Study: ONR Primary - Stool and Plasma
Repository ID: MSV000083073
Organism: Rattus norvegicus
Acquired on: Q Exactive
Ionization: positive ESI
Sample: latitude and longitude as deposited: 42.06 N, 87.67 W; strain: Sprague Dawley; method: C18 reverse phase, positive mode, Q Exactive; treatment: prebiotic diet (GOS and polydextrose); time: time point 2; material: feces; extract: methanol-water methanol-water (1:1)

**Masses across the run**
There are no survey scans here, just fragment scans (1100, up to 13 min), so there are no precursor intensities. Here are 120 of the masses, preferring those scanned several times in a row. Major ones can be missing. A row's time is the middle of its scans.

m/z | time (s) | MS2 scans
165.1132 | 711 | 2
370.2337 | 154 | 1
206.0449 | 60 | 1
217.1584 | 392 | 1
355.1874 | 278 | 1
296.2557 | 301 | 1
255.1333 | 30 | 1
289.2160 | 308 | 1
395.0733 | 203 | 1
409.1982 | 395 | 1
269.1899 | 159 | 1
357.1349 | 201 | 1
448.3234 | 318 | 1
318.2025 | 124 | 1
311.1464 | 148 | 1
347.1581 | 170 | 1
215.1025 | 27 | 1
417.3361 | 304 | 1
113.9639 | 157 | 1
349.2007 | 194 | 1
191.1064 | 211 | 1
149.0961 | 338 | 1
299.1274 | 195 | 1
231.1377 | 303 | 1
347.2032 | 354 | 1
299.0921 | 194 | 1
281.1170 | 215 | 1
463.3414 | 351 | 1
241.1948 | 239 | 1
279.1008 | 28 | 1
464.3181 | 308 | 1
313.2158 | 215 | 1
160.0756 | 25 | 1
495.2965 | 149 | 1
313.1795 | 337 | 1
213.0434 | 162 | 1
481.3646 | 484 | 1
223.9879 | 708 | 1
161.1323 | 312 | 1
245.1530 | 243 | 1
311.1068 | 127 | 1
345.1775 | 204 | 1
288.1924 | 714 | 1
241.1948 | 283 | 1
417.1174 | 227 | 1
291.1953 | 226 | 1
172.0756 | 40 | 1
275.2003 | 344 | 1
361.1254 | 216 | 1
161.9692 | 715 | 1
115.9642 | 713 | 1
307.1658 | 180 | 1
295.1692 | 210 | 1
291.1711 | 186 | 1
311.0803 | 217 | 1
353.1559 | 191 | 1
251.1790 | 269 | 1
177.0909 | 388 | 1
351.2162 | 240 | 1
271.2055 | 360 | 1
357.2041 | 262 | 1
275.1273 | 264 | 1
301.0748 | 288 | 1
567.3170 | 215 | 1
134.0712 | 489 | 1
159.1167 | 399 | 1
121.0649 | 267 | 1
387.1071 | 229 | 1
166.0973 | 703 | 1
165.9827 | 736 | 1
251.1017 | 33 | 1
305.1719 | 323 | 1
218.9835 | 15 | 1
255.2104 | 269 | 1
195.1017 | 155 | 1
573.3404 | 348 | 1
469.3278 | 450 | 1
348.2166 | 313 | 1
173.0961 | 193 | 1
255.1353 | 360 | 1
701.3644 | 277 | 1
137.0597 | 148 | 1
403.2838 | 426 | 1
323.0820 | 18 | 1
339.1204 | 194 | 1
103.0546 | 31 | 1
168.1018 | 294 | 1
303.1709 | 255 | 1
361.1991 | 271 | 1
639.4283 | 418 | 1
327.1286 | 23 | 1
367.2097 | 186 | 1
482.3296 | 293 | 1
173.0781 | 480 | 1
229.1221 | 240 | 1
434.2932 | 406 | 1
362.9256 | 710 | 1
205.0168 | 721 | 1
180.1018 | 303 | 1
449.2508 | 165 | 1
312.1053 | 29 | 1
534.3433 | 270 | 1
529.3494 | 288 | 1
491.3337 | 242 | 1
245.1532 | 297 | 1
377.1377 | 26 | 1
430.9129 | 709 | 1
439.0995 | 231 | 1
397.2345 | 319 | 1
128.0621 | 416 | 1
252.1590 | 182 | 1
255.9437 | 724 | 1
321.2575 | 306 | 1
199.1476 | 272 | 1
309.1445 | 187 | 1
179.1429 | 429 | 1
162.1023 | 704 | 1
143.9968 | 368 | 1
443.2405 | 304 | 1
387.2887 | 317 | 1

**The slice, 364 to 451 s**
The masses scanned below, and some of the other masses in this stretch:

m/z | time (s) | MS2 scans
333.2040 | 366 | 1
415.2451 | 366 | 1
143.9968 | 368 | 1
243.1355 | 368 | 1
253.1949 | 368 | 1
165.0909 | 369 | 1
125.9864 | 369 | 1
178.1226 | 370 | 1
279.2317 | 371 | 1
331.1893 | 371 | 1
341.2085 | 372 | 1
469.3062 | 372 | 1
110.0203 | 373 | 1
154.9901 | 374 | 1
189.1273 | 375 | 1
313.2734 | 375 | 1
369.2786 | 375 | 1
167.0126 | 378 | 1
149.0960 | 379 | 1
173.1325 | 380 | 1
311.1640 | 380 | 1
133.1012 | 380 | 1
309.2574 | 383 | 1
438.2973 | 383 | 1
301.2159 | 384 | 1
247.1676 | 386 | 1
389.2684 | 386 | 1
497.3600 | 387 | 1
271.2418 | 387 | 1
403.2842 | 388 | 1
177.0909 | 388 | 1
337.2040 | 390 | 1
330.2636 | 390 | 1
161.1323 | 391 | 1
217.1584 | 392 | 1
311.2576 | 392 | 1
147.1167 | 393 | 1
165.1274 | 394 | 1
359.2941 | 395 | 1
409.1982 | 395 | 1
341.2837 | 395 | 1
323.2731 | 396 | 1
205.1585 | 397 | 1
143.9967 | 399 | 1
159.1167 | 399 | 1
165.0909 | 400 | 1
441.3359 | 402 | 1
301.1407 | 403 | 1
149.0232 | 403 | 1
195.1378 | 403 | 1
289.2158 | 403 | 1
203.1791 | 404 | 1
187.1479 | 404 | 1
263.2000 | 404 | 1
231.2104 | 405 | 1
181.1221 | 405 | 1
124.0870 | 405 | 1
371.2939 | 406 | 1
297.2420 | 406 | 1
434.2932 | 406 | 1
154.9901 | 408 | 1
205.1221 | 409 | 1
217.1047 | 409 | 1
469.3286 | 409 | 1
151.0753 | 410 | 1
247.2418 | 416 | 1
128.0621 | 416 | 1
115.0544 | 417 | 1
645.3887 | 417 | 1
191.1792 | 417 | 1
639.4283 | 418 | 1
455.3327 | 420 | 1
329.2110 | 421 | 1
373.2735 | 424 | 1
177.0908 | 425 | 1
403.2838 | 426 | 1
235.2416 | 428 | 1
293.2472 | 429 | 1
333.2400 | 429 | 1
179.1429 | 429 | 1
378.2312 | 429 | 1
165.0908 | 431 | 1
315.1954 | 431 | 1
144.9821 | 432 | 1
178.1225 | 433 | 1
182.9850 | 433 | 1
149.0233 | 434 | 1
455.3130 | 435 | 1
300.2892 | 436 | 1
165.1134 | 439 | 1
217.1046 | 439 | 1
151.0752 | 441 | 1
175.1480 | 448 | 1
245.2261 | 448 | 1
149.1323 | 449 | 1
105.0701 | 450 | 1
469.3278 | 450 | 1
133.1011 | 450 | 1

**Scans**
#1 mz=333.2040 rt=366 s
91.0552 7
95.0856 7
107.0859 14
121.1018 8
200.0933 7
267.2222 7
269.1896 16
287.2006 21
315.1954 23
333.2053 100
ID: Fragments with one fitting formula: 121.1018 C9H13+, 107.0859 C8H11+, 95.0856 C7H11+. Formula: undetermined. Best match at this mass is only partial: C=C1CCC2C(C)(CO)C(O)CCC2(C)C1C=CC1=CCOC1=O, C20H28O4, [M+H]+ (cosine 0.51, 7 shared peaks).

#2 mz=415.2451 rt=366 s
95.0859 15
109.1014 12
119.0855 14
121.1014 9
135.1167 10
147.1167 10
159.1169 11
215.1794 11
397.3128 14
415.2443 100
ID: Best ion formula, uncertain: C23H36NaO5+. This scan alone may not settle the call.
Peak assignments: 415.2443 C23H36NaO5+ (precursor) | 215.1794 C16H23+ | 159.1169 C12H15+ | 147.1167 C11H15+ | 135.1167 C10H15+ | 121.1014 C9H13+ | 119.0855 C9H11+ | 109.1014 C8H13+ | 95.0859 C7H11+

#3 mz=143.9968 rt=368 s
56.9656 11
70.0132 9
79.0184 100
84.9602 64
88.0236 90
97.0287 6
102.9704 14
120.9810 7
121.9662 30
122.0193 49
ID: Fragments with one fitting formula: 97.0287 C5H5O2+, 79.0184 C5H3O+. Formula: undetermined. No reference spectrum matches.

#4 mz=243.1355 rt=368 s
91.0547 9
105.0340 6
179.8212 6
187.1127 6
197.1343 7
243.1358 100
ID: Best ion formula, uncertain: C14H20NaO2+.
Structure candidates for C14H20O2 [M+Na]+, most likely first: Methyl 7-phenylheptanoate, COC(=O)CCCCCCc1ccccc1, p=0.12 | Hexyl phenylacetate, CCCCCCOC(=O)Cc1ccccc1, p=0.06 | 3-Phenylpropyl isovalerate, CC(C)CC(=O)OCCCc1ccccc1, p=0.05 | other, p=0.77
Peak assignments: 243.1358 C14H20NaO2+ (precursor) | 187.1127 C13H15O+ | 105.0340 C7H5O+ loss of C7H15NaO | 91.0547 C7H7+ loss of C7H13NaO2

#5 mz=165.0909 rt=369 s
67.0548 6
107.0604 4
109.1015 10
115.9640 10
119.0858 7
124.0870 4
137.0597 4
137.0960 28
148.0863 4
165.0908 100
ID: [M+H]+ of C10H12O2; a weak lead is Duroquinone, CC1=C(C)C(=O)C(C)=C(C)C1=O or something close to it.
Structure candidates for C10H12O2 [M+H]+, most likely first: Duroquinone, CC1=C(C)C(=O)C(C)=C(C)C1=O, p=0.31 | CC1=C2CCC(C)C=C2OC1=O, p=0.06 | other, p=0.63
Peak assignments: 165.0908 C10H13O2+ (precursor) | 137.0960 C9H13O+ loss of CO | 137.0597 C8H9O2+ loss of C2H4 | 119.0858 C9H11+ loss of CH2O2 | 109.1015 C8H13+ loss of C2O2 | 67.0548 C5H7+ loss of C5H6O2

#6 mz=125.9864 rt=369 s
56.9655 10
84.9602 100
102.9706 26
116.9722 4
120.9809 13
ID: Likely calcium adduct ion: CaC3H4NO2+.

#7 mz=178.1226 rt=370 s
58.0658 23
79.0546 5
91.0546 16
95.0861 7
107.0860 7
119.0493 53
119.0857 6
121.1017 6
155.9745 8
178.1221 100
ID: C11H16NO+; most likely C11H16NO as [M]+. No structure assigned.
Structure candidates for C11H16NO [M]+, most likely first: (2-formylphenyl)methyl-trimethylazanium, C[N+](C)(C)Cc1ccccc1C=O, p=0.35 | trimethyl(phenacyl)azanium, C[N+](C)(C)CC(=O)c1ccccc1, p=0.14 | (3-formylphenyl)methyl-trimethylazanium, C[N+](C)(C)Cc1cccc(C=O)c1, p=0.12 | (4-formylphenyl)methyl-trimethylazanium, C[N+](C)(C)Cc1ccc(C=O)cc1, p=0.10 | other, p=0.29
Peak assignments: 178.1221 C11H16NO+ (precursor) | 121.1017 C9H13+ loss of C2H3NO | 119.0857 C9H11+ loss of C2H5NO | 119.0493 C8H7O+ loss of C3H9N | 107.0860 C8H11+ loss of C3H5NO | 95.0861 C7H11+ loss of C4H5NO | 91.0546 C7H7+ loss of C4H9NO | 79.0546 C6H7+ loss of C5H9NO | 58.0658 C3H8N+ loss of C8H8O

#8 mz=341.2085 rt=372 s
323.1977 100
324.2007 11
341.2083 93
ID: C20H30NaO3+; most likely C20H30O3 as [M+Na]+. No structure assigned.
Structure candidates for C20H30O3 [M+Na]+, most likely first: (Ent-7alpha)-7-Hydroxy-8(14),15-pimaradien-19-oic acid, C=CC1(C)C=C2C(O)CC3C(C)(C(=O)O)CCCC3(C)C2CC1, p=0.32 | abieta-8,11,13-triene-7,15,18-triol, CC(C)(O)c1ccc2c(c1)C(O)CC1C(C)(CO)CCCC21C, p=0.05 | other, p=0.63
Peak assignments: 341.2083 C20H30NaO3+ (precursor) | 323.1977 C20H28NaO2+ loss of H2O

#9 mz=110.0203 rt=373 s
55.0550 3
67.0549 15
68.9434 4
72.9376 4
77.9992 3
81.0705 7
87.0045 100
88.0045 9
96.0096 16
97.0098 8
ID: Formula: undetermined. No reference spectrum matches.

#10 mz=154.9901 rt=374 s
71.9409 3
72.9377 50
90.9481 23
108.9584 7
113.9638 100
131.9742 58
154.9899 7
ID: Reads as inorganic or metal-containing ion.

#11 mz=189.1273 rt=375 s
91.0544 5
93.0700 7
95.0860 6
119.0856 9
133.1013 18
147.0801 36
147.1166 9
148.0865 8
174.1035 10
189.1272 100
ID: The ion is C13H17O+. This scan alone may not settle the call.
Peak assignments: 189.1272 C13H17O+ (precursor) | 174.1035 C12H14O+• | 147.1166 C11H15+ loss of C2H2O | 147.0801 C10H11O+ loss of C3H6 | 133.1013 C10H13+ loss of C3H4O | 119.0856 C9H11+ loss of C4H6O | 95.0860 C7H11+ loss of C6H6O | 93.0700 C7H9+ loss of C6H8O | 91.0544 C7H7+ loss of C6H10O

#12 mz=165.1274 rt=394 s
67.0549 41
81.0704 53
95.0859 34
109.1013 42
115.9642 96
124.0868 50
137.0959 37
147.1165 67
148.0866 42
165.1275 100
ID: The ion is C11H17O+.
Peak assignments: 165.1275 C11H17O+ (precursor) | 147.1165 C11H15+ loss of H2O | 137.0959 C9H13O+ loss of C2H4 | 109.1013 C8H13+ loss of C3H4O | 95.0859 C7H11+ loss of C4H6O | 81.0704 C6H9+ loss of C5H8O | 67.0549 C5H7+ loss of C6H10O

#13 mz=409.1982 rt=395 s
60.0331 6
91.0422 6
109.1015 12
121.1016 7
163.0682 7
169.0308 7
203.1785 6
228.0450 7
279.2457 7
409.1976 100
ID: Best ion formula, uncertain: C23H30NaO5+.

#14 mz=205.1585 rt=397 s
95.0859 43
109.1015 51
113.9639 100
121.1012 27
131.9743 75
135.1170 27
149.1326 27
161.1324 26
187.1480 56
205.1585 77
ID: The ion is C14H21O+.
Structure candidates for C14H20O [M+H]+, most likely first: 2-Benzylidene-1-heptanol, CCCCCC(=Cc1ccccc1)CO, p=0.12 | other, p=0.88
Peak assignments: 205.1585 C14H21O+ (precursor) | 187.1480 C14H19+ loss of H2O | 161.1324 C12H17+ loss of C2H4O | 149.1326 C11H17+ loss of C3H4O | 135.1170 C10H15+ loss of C4H6O | 121.1012 C9H13+ loss of C5H8O | 109.1015 C8H13+ loss of C6H8O | 95.0859 C7H11+ loss of C7H10O

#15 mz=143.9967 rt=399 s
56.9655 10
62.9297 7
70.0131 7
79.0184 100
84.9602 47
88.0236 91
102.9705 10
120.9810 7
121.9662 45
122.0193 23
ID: Fragments with one fitting formula: 79.0184 C5H3O+. Formula: undetermined. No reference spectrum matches.

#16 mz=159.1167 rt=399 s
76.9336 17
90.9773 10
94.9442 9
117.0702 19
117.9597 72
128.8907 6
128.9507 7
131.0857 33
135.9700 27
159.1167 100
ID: The ion is C12H15+. This scan alone may not settle the call.

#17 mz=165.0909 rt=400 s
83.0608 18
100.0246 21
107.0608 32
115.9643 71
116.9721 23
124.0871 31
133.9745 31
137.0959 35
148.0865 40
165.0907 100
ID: C10H13O2+; most likely C10H12O2 as [M+H]+. No structure assigned.

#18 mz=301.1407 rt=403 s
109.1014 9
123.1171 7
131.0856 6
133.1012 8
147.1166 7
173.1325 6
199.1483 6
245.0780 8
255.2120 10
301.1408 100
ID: C16H22NaO4+; most likely C16H22O4 as [M+Na]+. No structure assigned.
Structure candidates for C16H22O4 [M+Na]+, most likely first: Dibutyl phthalate, CCCCOC(=O)c1ccccc1C(=O)OCCCC, p=0.22 | Diisobutyl phthalate, CC(C)COC(=O)c1ccccc1C(=O)OCC(C)C, p=0.08 | Dibutyl terephthalate, CCCCOC(=O)c1ccc(C(=O)OCCCC)cc1, p=0.06 | other, p=0.64
Peak assignments: 301.1408 C16H22NaO4+ (precursor) | 245.0780 C12H14NaO4+ loss of C4H8 | 199.1483 C15H19+ loss of CH3NaO4 | 173.1325 C13H17+ loss of C3H5NaO4 | 147.1166 C11H15+ loss of C5H7NaO4 | 133.1012 C10H13+ loss of C6H9NaO4 | 131.0856 C10H11+ loss of C6H11NaO4 | 123.1171 C9H15+ loss of C7H7NaO4 | 109.1014 C8H13+ loss of C8H9NaO4

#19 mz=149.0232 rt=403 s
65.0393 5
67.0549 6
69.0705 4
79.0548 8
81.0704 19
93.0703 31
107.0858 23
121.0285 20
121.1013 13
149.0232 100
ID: The ion is C8H5O3+.

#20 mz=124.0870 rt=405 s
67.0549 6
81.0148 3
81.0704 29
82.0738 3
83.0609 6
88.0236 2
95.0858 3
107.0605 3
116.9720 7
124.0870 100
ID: C6H10N3+; most likely C6H9N3 as [M+H]+. No structure assigned.

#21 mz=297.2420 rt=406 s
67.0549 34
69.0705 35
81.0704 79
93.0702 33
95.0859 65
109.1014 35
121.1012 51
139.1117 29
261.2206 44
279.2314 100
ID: Tentatively the lipid FA 18:2;O (C18H32O3, [M+H]+).
Peak assignments: 279.2314 C18H31O2+ loss of H2O | 261.2206 C18H29O+ loss of 2 H2O | 139.1117 C9H15O+ loss of C9H18O2 | 121.1012 C9H13+ loss of C9H20O3 | 109.1014 C8H13+ loss of C10H20O3 | 95.0859 C7H11+ | 93.0702 C7H9+ | 81.0704 C6H9+ | 69.0705 C5H9+ | 67.0549 C5H7+

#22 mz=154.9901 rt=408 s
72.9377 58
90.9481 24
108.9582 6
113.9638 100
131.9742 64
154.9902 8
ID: Reads as inorganic or metal-containing ion.

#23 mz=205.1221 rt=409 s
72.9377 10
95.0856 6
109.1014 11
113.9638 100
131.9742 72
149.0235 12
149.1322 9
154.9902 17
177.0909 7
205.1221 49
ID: Reads as inorganic or metal-containing ion.

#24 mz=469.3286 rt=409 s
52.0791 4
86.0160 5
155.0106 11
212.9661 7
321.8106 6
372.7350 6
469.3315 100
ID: Best ion formula, uncertain: C30H45O4+. This scan alone may not settle the call.

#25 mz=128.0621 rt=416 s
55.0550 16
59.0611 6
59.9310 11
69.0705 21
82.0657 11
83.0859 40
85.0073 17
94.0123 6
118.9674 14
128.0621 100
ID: Formula: undetermined. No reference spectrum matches.

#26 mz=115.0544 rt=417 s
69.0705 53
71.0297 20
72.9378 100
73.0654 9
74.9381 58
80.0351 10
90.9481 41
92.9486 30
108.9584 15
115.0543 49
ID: Formula: undetermined. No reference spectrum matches.

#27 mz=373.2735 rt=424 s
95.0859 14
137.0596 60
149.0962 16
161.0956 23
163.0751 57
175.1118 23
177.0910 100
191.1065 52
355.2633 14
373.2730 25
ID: The ion is C24H37O3+.
Peak assignments: 373.2730 C24H37O3+ (precursor) | 355.2633 C24H35O2+ loss of H2O | 191.1065 C12H15O2+ loss of C12H22O | 177.0910 C11H13O2+ loss of C13H24O | 175.1118 C12H15O+ loss of C12H22O2 | 163.0751 C10H11O2+ | 161.0956 C11H13O+ | 149.0962 C10H13O+ | 137.0596 C8H9O2+ | 95.0859 C7H11+

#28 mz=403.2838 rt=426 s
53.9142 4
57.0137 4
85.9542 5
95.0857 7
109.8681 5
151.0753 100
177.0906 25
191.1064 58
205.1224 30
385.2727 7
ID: The ion is C25H39O4+.
Peak assignments: 385.2727 C25H37O3+ loss of H2O | 205.1224 C13H17O2+ loss of C12H22O2 | 191.1064 C12H15O2+ | 177.0906 C11H13O2+ | 151.0753 C9H11O2+ | 95.0857 C7H11+

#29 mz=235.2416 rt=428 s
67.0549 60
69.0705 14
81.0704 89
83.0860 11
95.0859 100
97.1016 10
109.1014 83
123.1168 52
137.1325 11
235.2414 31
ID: The ion is C17H31+.
Structure candidates, most likely first: heptadeca-8,10-dien-7-ol, CCCCCCC=CC=CC(O)CCCCCC as [M+H-H2O]+, p=0.12 | heptadeca-9,11-dien-8-ol, CCCCCC=CC=CC(O)CCCCCCC as [M+H-H2O]+, p=0.12 | heptadeca-7,9-dien-6-ol, CCCCCCCC=CC=CC(O)CCCCC as [M+H-H2O]+, p=0.12 | 3Z,6Z,9Z-Heptadecatriene, CCC=CCC=CCC=CCCCCCCC as [M+H]+, p=0.08 | other, p=0.56
Peak assignments: 235.2414 C17H31+ (precursor) | 137.1325 C10H17+ loss of C7H14 | 123.1168 C9H15+ loss of C8H16 | 109.1014 C8H13+ loss of C9H18 | 97.1016 C7H13+ loss of C10H18 | 95.0859 C7H11+ loss of C10H20 | 83.0860 C6H11+ loss of C11H20 | 81.0704 C6H9+ loss of C11H22 | 69.0705 C5H9+ loss of C12H22 | 67.0549 C5H7+ loss of C12H24

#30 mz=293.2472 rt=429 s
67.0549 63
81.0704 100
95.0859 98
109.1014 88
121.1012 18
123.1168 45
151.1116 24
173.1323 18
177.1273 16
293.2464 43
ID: Tentatively the lipid FA 18:3 methyl ester (C19H32O2, [M+H]+).
Peak assignments: 293.2464 C19H33O2+ (precursor) | 177.1273 C12H17O+ loss of C7H16O | 151.1116 C10H15O+ loss of C9H18O | 123.1168 C9H15+ loss of C10H18O2 | 121.1012 C9H13+ loss of C10H20O2 | 109.1014 C8H13+ loss of C11H20O2 | 95.0859 C7H11+ loss of C12H22O2 | 81.0704 C6H9+ | 67.0549 C5H7+

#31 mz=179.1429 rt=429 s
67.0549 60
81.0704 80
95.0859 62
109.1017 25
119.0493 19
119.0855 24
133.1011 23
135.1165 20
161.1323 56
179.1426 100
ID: The ion is C12H19O+.
Peak assignments: 179.1426 C12H19O+ (precursor) | 161.1323 C12H17+ loss of H2O | 135.1165 C10H15+ loss of C2H4O | 133.1011 C10H13+ loss of C2H6O | 119.0855 C9H11+ loss of C3H8O | 109.1017 C8H13+ loss of C4H6O | 95.0859 C7H11+ loss of C5H8O | 81.0704 C6H9+ loss of C6H10O | 67.0549 C5H7+ loss of C7H12O

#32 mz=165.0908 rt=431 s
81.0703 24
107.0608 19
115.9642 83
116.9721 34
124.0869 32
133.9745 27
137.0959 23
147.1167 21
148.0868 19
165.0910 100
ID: Best ion formula, uncertain: C10H13O2+.

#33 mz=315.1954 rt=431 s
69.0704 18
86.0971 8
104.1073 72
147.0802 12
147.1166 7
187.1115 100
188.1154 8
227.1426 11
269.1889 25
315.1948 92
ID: C20H27O3+; most likely C20H26O3 as [M+H]+. No structure assigned.
Structure candidates for C20H26O3 [M+H]+, most likely first: CC(C)c1ccc2c(c1)C(=O)CC1C(C)(C(=O)O)CCCC21C, p=0.18 | CC(C)c1ccc2c(c1)C(=O)CC1C(C)(OC=O)CCCC21C, p=0.07 | CC(C)c1ccc2c(c1)C(=O)CC1(C)C(C(=O)O)CCCC21C, p=0.06 | C=CCOc1ccc2c(c1)C1(C)CCCC(C)(C(=O)O)C1CC2, p=0.04 | 12-Oxograndiflorenic acid, C=C1CC23CCC4C(C)(C(=O)O)CCCC4(C)C2=CC(=O)C1C3, p=0.03 | other, p=0.62
Peak assignments: 315.1948 C20H27O3+ (precursor) | 227.1426 C16H19O+ loss of C4H8O2 | 187.1115 C13H15O+ loss of C7H12O2 | 147.1166 C11H15+ loss of C9H12O3 | 147.0802 C10H11O+ loss of C10H16O2 | 69.0704 C5H9+

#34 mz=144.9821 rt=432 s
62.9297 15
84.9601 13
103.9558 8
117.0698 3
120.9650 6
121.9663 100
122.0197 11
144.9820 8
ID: Reads as inorganic or metal-containing ion.

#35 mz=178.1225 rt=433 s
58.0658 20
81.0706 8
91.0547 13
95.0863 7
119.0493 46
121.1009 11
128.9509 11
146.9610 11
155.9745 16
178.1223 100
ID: C11H16NO+; most likely C11H16NO as [M]+. No structure assigned.
Structure candidates for C11H16NO [M]+, most likely first: (2-formylphenyl)methyl-trimethylazanium, C[N+](C)(C)Cc1ccccc1C=O, p=0.35 | trimethyl(phenacyl)azanium, C[N+](C)(C)CC(=O)c1ccccc1, p=0.14 | (3-formylphenyl)methyl-trimethylazanium, C[N+](C)(C)Cc1cccc(C=O)c1, p=0.12 | (4-formylphenyl)methyl-trimethylazanium, C[N+](C)(C)Cc1ccc(C=O)cc1, p=0.10 | other, p=0.29
Peak assignments: 178.1223 C11H16NO+ (precursor) | 121.1009 C9H13+ loss of C2H3NO | 119.0493 C8H7O+ loss of C3H9N | 95.0863 C7H11+ loss of C4H5NO | 91.0547 C7H7+ loss of C4H9NO | 81.0706 C6H9+ loss of C5H7NO | 58.0658 C3H8N+ loss of C8H8O

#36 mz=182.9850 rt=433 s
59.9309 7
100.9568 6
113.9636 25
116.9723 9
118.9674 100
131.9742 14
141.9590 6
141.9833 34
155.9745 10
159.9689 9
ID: Reads as inorganic or metal-containing ion.

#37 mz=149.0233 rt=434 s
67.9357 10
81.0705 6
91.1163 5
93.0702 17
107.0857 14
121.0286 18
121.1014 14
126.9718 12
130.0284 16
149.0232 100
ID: Best ion formula, uncertain: C8H5O3+.

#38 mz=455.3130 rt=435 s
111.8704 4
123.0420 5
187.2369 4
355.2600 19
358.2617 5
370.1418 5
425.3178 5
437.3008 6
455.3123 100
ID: Best ion formula, uncertain: C27H44NaO4+. This scan alone may not settle the call.

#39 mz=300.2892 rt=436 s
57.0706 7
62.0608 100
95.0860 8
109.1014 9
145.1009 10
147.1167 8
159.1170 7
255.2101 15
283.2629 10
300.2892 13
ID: Fragments are those of a N-acylethanolamine. Mass fits NAE 16:0, C18H37NO2, as [M+H]+. The spectrum gives chain length, not branching or attachment site.
Peak assignments: 300.2892 C18H38NO2+ (precursor) | 283.2629 C18H35O2+ loss of NH3 | 147.1167 C11H15+ | 109.1014 C8H13+ | 95.0860 C7H11+ | 62.0608 C2H8NO+ | 57.0706 C4H9+

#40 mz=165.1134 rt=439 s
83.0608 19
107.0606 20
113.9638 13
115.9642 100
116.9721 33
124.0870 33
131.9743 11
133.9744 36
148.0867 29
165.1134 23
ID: Best ion formula, uncertain: C8H13N4+. Much of the strong signal is not assigned to this ion.

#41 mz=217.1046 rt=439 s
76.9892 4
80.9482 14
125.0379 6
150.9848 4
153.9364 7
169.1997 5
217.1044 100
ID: Reads as inorganic or metal-containing ion. This scan alone may not settle the call.

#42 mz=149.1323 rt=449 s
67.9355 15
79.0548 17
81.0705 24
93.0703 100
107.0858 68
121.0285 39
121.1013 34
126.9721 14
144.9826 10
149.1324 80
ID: The ion is C11H17+.
Peak assignments: 149.1324 C11H17+ (precursor) | 121.1013 C9H13+ loss of C2H4 | 107.0858 C8H11+ loss of C3H6 | 93.0703 C7H9+ loss of C4H8 | 81.0705 C6H9+ loss of C5H8 | 79.0548 C6H7+ loss of C5H10

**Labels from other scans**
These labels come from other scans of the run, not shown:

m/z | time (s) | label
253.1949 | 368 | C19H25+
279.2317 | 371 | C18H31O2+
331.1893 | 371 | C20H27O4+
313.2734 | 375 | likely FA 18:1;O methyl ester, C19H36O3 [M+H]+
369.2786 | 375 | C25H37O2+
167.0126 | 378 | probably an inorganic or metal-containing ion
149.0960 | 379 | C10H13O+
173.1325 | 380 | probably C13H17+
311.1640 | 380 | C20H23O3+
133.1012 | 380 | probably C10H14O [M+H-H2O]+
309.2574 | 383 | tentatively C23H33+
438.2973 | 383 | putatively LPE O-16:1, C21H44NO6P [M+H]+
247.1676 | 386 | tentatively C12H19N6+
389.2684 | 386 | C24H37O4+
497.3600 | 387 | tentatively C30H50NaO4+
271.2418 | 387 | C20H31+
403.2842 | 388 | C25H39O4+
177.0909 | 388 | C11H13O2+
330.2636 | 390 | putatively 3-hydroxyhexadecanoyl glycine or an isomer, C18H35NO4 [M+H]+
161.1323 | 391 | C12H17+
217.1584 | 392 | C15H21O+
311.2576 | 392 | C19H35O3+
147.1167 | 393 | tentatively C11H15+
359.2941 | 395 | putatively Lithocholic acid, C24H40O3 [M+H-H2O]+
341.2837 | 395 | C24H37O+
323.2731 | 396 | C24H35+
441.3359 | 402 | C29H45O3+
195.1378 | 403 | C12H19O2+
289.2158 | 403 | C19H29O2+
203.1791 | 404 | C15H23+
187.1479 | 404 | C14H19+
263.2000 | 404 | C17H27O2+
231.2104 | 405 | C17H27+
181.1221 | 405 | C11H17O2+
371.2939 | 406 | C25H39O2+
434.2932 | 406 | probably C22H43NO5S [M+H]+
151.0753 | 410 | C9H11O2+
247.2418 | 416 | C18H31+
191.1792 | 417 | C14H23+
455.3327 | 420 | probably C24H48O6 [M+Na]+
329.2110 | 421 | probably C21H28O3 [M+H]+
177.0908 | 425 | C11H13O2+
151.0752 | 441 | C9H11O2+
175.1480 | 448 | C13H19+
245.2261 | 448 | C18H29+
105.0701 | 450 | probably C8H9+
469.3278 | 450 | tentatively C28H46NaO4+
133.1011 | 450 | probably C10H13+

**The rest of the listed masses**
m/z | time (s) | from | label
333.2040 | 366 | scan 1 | unknown
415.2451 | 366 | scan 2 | tentatively C23H36NaO5+
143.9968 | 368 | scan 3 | unknown
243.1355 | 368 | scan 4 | tentatively C14H20NaO2+
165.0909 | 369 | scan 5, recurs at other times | tentatively Duroquinone or an isomer, C10H12O2 [M+H]+ (perhaps background, or a peak's tail)
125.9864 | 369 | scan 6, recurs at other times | probably a calcium adduct ion (perhaps background, or a peak's tail)
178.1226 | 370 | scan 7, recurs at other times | probably C11H16NO [M]+ (perhaps background, or a peak's tail)
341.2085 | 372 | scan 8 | probably C20H30O3 [M+Na]+
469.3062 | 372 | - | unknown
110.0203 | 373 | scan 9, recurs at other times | unknown (perhaps background, or a peak's tail)
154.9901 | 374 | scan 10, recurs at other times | probably an inorganic or metal-containing ion (perhaps background, or a peak's tail)
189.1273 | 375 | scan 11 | probably C13H17O+
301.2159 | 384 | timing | probably [2M+H]+ of the molecule that gives 133.1012 (C10H14O)
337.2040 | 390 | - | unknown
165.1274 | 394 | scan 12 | C11H17O+
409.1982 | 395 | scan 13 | tentatively C23H30NaO5+
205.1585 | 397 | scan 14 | C14H21O+
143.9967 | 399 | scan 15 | unknown
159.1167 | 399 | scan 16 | probably C12H15+
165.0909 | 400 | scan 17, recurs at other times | probably C10H12O2 [M+H]+ (perhaps background, or a peak's tail)
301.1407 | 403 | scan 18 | probably C16H22O4 [M+Na]+
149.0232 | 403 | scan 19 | probably C8H5O3+
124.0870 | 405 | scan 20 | probably C6H9N3 [M+H]+
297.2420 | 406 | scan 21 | tentatively FA 18:2;O, C18H32O3 [M+H]+
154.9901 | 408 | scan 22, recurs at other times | probably an inorganic or metal-containing ion (perhaps background, or a peak's tail)
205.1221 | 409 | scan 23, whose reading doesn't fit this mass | unknown
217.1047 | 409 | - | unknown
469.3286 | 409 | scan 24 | tentatively C30H45O4+
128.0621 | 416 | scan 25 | unknown
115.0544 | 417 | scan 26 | unknown
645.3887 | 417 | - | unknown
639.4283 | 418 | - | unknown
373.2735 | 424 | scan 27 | C24H37O3+
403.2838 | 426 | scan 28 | C25H39O4+
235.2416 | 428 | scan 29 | C17H31+
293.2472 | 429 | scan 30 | tentatively FA 18:3 methyl ester, C19H32O2 [M+H]+
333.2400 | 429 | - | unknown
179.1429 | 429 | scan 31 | C12H19O+
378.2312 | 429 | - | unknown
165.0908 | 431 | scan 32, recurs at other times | tentatively C10H13O2+ (perhaps background, or a peak's tail)
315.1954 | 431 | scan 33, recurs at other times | probably C20H26O3 [M+H]+ (perhaps background, or a peak's tail)
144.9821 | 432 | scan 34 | probably an inorganic or metal-containing ion
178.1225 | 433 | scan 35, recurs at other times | probably C11H16NO [M]+ (perhaps background, or a peak's tail)
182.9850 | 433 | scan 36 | probably an inorganic or metal-containing ion
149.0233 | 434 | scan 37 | tentatively C8H5O3+
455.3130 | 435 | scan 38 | tentatively C27H44NaO4+
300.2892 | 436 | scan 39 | NAE 16:0, C18H37NO2 [M+H]+
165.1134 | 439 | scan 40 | tentatively C8H13N4+ (the spectrum may be mixed)
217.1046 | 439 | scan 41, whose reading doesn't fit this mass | unknown
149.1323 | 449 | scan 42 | C11H17+

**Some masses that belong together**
- At 380 s, 2 masses probably come from one molecule, C10H14O: 133.1012 [M+H-H2O]+ and 301.2159 [2M+H]+.